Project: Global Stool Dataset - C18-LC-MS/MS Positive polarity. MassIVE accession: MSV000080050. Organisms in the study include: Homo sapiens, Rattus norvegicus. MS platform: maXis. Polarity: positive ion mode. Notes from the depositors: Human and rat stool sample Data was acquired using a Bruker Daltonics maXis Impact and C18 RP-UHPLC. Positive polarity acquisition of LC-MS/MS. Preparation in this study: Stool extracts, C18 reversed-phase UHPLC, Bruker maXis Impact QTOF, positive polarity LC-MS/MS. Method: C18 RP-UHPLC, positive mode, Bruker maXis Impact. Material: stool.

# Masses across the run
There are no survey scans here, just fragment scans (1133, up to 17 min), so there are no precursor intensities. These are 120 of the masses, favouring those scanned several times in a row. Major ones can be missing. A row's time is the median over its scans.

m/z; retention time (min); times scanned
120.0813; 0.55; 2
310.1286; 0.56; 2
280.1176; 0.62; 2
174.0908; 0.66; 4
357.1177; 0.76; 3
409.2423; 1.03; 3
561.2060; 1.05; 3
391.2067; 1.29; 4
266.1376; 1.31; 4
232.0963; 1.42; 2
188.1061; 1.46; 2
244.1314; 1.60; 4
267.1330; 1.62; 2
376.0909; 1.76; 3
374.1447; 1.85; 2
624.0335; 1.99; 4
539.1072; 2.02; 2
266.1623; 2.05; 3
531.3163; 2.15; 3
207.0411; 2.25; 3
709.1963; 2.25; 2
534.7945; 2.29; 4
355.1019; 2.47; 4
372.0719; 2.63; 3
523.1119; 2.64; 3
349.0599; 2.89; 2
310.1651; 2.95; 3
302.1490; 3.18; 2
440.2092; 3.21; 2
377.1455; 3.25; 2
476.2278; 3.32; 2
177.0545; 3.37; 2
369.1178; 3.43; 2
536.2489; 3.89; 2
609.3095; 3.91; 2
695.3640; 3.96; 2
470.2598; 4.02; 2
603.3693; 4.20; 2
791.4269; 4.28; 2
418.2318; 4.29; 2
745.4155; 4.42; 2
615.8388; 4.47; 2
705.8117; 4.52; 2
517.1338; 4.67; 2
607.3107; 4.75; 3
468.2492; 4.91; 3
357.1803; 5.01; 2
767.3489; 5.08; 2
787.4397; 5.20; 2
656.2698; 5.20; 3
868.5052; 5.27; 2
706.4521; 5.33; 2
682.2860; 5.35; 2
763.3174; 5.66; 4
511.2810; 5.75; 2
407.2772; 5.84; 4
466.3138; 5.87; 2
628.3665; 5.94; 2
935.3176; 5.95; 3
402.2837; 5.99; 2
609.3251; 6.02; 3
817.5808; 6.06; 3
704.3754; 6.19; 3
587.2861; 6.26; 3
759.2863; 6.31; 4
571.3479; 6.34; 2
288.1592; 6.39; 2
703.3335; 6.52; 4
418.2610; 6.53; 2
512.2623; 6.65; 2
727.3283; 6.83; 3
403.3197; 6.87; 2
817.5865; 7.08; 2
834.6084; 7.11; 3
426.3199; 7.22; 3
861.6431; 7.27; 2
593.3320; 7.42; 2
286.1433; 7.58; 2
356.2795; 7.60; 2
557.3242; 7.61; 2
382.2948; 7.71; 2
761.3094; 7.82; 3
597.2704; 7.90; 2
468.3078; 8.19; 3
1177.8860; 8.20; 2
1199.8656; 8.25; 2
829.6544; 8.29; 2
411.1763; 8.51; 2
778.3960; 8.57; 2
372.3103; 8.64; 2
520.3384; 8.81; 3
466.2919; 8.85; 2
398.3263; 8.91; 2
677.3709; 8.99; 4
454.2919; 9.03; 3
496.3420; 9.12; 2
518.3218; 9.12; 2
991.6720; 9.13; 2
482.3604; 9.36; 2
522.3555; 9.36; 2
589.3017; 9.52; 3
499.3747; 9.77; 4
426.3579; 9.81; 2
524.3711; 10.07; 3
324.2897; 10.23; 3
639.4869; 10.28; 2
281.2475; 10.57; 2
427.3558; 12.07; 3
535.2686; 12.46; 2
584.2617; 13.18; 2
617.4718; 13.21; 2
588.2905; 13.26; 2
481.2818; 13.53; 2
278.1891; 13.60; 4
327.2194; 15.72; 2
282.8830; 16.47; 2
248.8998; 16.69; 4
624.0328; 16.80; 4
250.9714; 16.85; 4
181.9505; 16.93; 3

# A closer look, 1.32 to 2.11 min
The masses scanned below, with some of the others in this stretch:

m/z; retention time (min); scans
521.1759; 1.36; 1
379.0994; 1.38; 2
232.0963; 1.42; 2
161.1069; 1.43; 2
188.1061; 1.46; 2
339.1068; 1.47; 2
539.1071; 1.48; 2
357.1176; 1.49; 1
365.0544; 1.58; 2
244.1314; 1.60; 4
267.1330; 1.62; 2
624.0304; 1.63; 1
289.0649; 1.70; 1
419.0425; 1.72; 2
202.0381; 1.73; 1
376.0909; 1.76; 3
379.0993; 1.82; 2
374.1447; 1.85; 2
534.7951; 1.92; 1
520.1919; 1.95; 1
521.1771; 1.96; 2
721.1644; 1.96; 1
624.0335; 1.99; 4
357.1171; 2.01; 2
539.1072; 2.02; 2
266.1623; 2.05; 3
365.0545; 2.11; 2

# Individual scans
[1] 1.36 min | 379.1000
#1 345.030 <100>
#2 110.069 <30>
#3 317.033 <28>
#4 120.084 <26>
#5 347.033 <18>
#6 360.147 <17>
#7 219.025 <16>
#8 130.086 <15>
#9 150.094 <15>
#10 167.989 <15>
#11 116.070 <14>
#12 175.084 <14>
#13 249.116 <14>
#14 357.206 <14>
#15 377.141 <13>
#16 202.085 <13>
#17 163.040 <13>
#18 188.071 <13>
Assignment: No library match. Formula: undetermined. By mass alone: 130.086 C6H12NO2+, 116.070 C5H10NO2+.

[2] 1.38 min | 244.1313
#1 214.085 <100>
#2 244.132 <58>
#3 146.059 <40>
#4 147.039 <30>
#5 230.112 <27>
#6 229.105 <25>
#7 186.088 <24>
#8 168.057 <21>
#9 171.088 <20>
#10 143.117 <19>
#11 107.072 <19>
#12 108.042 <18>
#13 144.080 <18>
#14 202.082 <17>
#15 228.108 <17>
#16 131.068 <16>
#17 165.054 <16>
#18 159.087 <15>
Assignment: Ion formula probably C15H18NO2+. A better scan would help confirm this. Much of the strong signal is not assigned to this ion.

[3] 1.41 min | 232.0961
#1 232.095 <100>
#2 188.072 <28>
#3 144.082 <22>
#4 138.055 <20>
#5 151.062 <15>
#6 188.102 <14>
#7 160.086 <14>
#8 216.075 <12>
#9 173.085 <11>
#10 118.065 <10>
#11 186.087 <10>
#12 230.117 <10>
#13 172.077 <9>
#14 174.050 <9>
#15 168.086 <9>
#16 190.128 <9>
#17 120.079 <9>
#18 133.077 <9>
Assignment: Ion formula probably C13H14NO3+.

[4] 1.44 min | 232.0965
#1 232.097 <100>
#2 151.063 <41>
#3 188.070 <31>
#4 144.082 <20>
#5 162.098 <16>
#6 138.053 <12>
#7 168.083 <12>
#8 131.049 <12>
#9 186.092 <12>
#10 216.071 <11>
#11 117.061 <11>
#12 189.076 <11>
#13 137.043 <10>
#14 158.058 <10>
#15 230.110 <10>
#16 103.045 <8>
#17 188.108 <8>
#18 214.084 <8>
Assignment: Ion formula probably C13H14NO3+.

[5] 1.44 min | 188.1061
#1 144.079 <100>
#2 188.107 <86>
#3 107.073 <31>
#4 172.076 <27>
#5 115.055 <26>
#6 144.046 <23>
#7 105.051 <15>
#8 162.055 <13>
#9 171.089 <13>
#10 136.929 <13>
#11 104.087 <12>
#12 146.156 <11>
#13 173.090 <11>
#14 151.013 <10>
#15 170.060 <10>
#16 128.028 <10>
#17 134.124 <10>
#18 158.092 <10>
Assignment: Ion formula probably C12H14NO+. A better scan would help confirm this. Much of the strong signal is not assigned to this ion.

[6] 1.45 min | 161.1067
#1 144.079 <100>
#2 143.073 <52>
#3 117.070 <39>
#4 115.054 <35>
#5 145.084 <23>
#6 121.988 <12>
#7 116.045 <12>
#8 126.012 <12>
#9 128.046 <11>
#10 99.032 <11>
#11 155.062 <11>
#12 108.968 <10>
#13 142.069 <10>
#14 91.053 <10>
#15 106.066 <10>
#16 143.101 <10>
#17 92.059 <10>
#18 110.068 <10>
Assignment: Composition C10H13N2+; not identified further. A better scan would help confirm this.

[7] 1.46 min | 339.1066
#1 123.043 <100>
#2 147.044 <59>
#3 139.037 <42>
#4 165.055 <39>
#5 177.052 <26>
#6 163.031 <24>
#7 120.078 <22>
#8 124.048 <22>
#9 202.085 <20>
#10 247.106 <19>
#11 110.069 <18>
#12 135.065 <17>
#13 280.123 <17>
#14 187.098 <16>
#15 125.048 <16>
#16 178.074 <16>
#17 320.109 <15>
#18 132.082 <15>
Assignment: Ion formula probably C16H19O8+. A better scan would help confirm this. Much of the strong signal is not assigned to this ion.

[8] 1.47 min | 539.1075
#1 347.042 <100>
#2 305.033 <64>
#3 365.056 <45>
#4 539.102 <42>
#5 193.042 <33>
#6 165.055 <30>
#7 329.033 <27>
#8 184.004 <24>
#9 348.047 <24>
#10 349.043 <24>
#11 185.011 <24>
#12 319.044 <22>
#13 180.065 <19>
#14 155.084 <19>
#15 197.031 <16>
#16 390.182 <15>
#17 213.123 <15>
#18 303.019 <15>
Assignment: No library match. Formula: undetermined.

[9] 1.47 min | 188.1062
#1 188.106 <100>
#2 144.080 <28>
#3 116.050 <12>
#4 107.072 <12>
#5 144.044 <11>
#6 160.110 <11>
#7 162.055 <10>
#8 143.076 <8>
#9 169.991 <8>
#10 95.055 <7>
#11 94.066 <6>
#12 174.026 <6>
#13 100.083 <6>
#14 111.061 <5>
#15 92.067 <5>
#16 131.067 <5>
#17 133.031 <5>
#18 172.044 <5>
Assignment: Likely formula C12H13NO ([M+H]+, ion C12H14NO+).

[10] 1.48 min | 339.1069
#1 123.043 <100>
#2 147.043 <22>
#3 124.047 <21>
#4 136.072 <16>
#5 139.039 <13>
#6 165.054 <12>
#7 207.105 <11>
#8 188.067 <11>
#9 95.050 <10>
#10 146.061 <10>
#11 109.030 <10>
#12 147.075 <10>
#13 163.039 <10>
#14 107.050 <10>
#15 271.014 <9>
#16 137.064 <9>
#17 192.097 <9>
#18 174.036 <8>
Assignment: Ion formula probably C16H19O8+.
Peak formulas, by exact mass: m/z 107.050 C7H7O+ | m/z 123.043 C7H7O2+ | m/z 139.039 C7H7O3+ | m/z 163.039 C9H7O3+ | m/z 165.054 C9H9O3+

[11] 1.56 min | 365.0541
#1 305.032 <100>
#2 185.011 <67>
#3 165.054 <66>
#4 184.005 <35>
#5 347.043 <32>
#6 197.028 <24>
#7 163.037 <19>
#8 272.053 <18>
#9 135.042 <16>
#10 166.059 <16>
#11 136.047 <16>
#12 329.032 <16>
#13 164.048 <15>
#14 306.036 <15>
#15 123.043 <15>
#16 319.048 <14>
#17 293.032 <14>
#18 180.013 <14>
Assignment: Likely formula C14H12N4O6S ([M+H]+, ion C14H13N4O6S+).
Peak formulas, by exact mass: m/z 123.043 C7H7O2+ | m/z 135.042 C6H5N3O+• | m/z 163.037 C7H5N3O2+• | m/z 165.054 C9H9O3+ | m/z 197.028 C12H7NS+• | m/z 293.032 C11H9N4O4S+ (C3H4O2 lost) | m/z 305.032 C12H9N4O4S+ (C2H4O2 lost) | m/z 319.048 C13H11N4O4S+ (CH2O2 lost) | m/z 329.032 C14H9N4O4S+ (2 H2O lost) | m/z 347.043 C14H11N4O5S+ (H2O lost)

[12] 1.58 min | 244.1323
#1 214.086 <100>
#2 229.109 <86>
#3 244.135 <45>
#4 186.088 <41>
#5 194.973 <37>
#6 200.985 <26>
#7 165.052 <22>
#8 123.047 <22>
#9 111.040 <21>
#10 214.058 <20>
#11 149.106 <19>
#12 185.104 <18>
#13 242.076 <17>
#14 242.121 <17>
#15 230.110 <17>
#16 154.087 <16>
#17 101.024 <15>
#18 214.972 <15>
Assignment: Ion formula probably C15H18NO2+. Much of the strong signal is not assigned to this ion.

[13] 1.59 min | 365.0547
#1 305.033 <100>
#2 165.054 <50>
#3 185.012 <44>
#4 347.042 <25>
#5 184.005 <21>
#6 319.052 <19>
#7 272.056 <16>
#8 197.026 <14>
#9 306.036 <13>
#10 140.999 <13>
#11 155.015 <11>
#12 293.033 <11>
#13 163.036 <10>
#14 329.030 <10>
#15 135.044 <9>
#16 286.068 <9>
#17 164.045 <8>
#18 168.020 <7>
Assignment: Likely formula C14H12N4O6S ([M+H]+, ion C14H13N4O6S+).
Peak formulas, by exact mass: m/z 135.044 C8H7O2+ | m/z 140.999 C6H5O2S+ | m/z 155.015 C7H7O2S+ | m/z 163.036 C7H5N3O2+• | m/z 164.045 C7H6N3O2+ | m/z 165.054 C9H9O3+ | m/z 184.005 C7H6NO3S+ | m/z 197.026 C9H9O3S+ | m/z 293.033 C11H9N4O4S+ (C3H4O2 lost) | m/z 305.033 C12H9N4O4S+ (C2H4O2 lost) | m/z 347.042 C14H11N4O5S+ (H2O lost)

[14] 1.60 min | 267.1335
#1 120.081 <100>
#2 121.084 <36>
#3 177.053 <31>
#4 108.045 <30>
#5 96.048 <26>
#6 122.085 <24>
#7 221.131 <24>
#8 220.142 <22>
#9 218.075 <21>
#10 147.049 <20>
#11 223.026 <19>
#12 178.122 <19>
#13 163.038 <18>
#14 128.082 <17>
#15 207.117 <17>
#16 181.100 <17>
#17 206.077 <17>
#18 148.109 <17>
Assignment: Ion formula probably C13H19N2O4+. Much of the strong signal is not assigned to this ion.

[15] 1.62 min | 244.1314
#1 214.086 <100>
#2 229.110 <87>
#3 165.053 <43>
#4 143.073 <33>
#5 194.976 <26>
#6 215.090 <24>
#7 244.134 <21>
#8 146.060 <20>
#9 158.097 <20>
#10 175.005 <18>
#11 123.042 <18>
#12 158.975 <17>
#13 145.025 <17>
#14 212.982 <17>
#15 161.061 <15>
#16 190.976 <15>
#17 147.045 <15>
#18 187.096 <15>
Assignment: Ion formula probably C15H18NO2+. A better scan would help confirm this. Much of the strong signal is not assigned to this ion.

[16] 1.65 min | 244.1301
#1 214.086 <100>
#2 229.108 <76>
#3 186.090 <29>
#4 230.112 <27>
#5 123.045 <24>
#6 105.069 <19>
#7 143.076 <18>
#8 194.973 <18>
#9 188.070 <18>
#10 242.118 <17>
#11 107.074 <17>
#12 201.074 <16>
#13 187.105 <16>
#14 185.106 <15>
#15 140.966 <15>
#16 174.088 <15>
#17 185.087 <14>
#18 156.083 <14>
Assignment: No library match. Formula: undetermined. By mass alone: 105.069 C8H9+.

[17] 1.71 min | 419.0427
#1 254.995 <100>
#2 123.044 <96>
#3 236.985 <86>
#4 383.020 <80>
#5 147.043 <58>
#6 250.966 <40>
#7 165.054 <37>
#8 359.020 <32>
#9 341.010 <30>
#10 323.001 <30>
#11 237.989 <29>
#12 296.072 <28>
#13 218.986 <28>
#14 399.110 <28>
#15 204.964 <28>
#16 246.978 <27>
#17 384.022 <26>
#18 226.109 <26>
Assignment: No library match. Formula: undetermined. Mass differences fit 2 H2O to 383.020, C2H4O2 to 359.020. By mass alone: 123.044 C7H7O2+.

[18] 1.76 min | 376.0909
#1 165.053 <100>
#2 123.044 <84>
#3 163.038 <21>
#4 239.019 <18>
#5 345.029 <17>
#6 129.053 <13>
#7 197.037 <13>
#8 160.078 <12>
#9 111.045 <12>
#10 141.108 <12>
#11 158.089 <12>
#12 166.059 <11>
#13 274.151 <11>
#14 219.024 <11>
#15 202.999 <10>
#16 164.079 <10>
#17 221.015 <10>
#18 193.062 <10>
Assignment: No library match. Formula: undetermined. By mass alone: 111.045 C6H7O2+.

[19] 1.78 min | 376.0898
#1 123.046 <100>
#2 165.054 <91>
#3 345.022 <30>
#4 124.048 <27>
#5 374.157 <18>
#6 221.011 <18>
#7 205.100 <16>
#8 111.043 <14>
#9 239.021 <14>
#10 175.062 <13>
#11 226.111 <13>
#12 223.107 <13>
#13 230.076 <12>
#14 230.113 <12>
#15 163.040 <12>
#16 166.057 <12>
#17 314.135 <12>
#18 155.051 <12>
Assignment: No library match. Formula: undetermined.

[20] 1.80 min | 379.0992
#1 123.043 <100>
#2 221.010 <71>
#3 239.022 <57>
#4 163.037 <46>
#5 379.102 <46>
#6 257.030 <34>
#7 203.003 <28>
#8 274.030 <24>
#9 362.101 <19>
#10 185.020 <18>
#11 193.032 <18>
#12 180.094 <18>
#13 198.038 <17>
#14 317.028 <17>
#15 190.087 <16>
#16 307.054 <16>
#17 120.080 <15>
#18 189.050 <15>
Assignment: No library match. Formula: undetermined. By mass alone: 120.080 C8H10N+.

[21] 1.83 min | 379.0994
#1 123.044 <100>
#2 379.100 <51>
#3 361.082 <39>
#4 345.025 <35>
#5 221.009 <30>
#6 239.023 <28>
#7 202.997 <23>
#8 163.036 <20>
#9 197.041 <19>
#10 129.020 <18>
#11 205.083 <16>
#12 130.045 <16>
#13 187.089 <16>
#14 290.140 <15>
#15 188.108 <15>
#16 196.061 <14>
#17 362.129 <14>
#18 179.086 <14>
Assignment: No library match. Formula: undetermined.

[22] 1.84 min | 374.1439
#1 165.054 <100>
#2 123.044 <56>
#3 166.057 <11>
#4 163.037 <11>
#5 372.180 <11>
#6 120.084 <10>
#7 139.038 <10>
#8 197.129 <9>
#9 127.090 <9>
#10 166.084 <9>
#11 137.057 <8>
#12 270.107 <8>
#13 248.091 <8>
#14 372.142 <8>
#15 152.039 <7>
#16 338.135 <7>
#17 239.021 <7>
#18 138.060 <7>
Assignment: Ion formula probably C16H24NO9+.
Ranked candidates for C16H20O9 [M+NH4]+: O=C(CCc1ccc(O)c(O)c1)OC1CC(O)(C(=O)O)CC(O)C1O 14% | O=C(O)C1(O)CC(O)C(O)C(OOCC=Cc2ccc(O)c(O)c2)C1 3% | something else 83%
Peak formulas, by exact mass: m/z 123.044 C7H7O2+ | m/z 139.038 C7H7O3+ | m/z 165.054 C9H9O3+ | m/z 248.091 C13H14NO4+

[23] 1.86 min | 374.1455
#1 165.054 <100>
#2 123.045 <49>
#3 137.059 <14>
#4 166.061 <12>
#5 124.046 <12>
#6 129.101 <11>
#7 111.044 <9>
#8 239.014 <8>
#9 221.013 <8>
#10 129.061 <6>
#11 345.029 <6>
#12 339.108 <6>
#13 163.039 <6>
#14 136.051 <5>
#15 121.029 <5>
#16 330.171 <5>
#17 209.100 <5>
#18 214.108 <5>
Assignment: Ion formula probably C16H24NO9+. A better scan would help confirm this.
Ranked candidates for C16H20O9 [M+NH4]+: O=C(CCc1ccc(O)c(O)c1)OC1CC(O)(C(=O)O)CC(O)C1O 10% | something else 90%
Peak formulas, by exact mass: m/z 111.044 C6H7O2+ | m/z 123.045 C7H7O2+ | m/z 137.059 C8H9O2+ | m/z 163.039 C9H7O3+ | m/z 165.054 C9H9O3+ | m/z 166.061 C9H10O3+• | m/z 339.108 C16H19O8+ (H2O + NH3 lost)

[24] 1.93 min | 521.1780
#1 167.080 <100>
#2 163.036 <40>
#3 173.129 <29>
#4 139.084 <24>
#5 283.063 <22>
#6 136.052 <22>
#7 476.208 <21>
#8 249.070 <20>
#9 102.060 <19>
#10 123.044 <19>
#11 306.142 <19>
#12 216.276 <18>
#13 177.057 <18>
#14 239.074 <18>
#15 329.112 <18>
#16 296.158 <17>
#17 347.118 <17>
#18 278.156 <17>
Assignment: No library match. Formula: undetermined. By mass alone: 123.044 C7H7O2+.

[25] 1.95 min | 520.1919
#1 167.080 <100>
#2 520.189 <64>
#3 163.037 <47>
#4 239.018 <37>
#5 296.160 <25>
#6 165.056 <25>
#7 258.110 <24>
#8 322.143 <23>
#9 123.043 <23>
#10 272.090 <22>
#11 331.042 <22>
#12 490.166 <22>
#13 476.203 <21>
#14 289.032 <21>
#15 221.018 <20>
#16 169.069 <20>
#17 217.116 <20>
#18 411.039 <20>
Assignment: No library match. Candidate ion formulas, none certain: C24H30N3O10+ 0.11. Mass differences fit CO2 to 476.203.

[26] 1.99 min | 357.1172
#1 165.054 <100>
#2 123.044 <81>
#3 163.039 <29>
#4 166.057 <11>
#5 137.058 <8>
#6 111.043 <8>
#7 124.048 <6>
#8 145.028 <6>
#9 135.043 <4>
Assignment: Tentatively O=C(CCc1ccc(O)c(O)c1)OC1CC(O)(C(=O)O)CC(O)C1O or a related isomer (C16H20O9, [M+H]+). Likely class: Organooxygen compounds.
Ranked candidates for C16H20O9 [M+H]+: O=C(CCc1ccc(O)c(O)c1)OC1CC(O)(C(=O)O)CC(O)C1O 20% | O=C(CCc1ccc(O)c(O)c1)OC1C(O)CC(O)(C(=O)O)CC1O (in silico) 3% | something else 77%
Peak formulas, by exact mass: m/z 111.043 C6H7O2+ | m/z 123.044 C7H7O2+ | m/z 135.043 C8H7O2+ | m/z 137.058 C8H9O2+ | m/z 145.028 C9H5O2+ | m/z 163.039 C9H7O3+ | m/z 165.054 C9H9O3+

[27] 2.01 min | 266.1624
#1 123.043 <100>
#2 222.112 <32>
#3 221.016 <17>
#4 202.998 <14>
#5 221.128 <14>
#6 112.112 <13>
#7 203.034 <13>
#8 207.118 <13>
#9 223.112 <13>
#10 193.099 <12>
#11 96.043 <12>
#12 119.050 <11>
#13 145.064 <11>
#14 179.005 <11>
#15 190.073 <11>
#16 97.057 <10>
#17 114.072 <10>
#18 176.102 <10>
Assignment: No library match. Formula: undetermined. By mass alone: 112.112 C7H14N+.

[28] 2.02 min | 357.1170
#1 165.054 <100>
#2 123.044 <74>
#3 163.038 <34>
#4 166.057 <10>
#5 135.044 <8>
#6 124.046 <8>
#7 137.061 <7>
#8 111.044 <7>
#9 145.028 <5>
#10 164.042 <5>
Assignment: Tentatively O=C(CCc1ccc(O)c(O)c1)OC1CC(O)(C(=O)O)CC(O)C1O or a related isomer (C16H20O9, [M+H]+). Likely class: Organooxygen compounds.
Ranked candidates for C16H20O9 [M+H]+: O=C(CCc1ccc(O)c(O)c1)OC1CC(O)(C(=O)O)CC(O)C1O 20% | O=C(CCc1ccc(O)c(O)c1)OC1C(O)CC(O)(C(=O)O)CC1O (in silico) 3% | something else 77%
Peak formulas, by exact mass: m/z 111.044 C6H7O2+ | m/z 123.044 C7H7O2+ | m/z 135.044 C8H7O2+ | m/z 145.028 C9H5O2+ | m/z 163.038 C9H7O3+ | m/z 165.054 C9H9O3+

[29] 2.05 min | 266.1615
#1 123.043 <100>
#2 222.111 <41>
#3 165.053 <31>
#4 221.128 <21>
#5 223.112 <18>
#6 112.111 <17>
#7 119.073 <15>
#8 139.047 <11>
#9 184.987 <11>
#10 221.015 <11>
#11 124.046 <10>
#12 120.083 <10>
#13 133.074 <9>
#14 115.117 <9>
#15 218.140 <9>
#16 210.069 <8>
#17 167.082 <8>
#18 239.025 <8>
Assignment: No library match. Formula: undetermined. By mass alone: 112.111 C7H14N+.

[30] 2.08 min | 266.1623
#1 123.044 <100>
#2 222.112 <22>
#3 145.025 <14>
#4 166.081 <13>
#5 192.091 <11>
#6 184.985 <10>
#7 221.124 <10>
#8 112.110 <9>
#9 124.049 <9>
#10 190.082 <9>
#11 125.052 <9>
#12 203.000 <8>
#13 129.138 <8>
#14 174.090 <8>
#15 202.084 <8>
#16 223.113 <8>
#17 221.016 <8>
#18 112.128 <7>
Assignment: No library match. Formula: undetermined. By mass alone: 129.138 C7H17N2+.

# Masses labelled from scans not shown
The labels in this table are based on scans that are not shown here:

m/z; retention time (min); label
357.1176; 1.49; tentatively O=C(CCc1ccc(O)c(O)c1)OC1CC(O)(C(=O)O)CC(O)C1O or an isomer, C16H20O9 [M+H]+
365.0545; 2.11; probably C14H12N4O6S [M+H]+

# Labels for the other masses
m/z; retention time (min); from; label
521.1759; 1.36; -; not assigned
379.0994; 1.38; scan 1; not assigned
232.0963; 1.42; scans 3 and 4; tentatively C13H14NO3+
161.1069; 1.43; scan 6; probably C10H13N2+
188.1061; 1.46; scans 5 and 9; probably C12H13NO [M+H]+
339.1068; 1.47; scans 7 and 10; tentatively C16H19O8+ (the spectrum may be mixed)
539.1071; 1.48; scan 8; not assigned
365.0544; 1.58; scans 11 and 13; probably C14H12N4O6S [M+H]+
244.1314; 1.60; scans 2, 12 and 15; tentatively C15H18NO2+ (the spectrum may be mixed)
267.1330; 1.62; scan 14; tentatively C13H19N2O4+ (the spectrum may be mixed)
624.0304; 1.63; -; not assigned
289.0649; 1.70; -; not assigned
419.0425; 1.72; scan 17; not assigned
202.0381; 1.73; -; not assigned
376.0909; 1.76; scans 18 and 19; not assigned
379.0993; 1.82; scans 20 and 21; not assigned
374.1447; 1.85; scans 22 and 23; tentatively C16H24NO9+
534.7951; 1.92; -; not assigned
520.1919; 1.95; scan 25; not assigned
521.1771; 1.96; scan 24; not assigned
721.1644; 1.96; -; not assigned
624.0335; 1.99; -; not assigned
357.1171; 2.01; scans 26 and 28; tentatively O=C(CCc1ccc(O)c(O)c1)OC1CC(O)(C(=O)O)CC(O)C1O or an isomer, C16H20O9 [M+H]+
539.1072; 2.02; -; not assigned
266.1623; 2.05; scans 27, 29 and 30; not assigned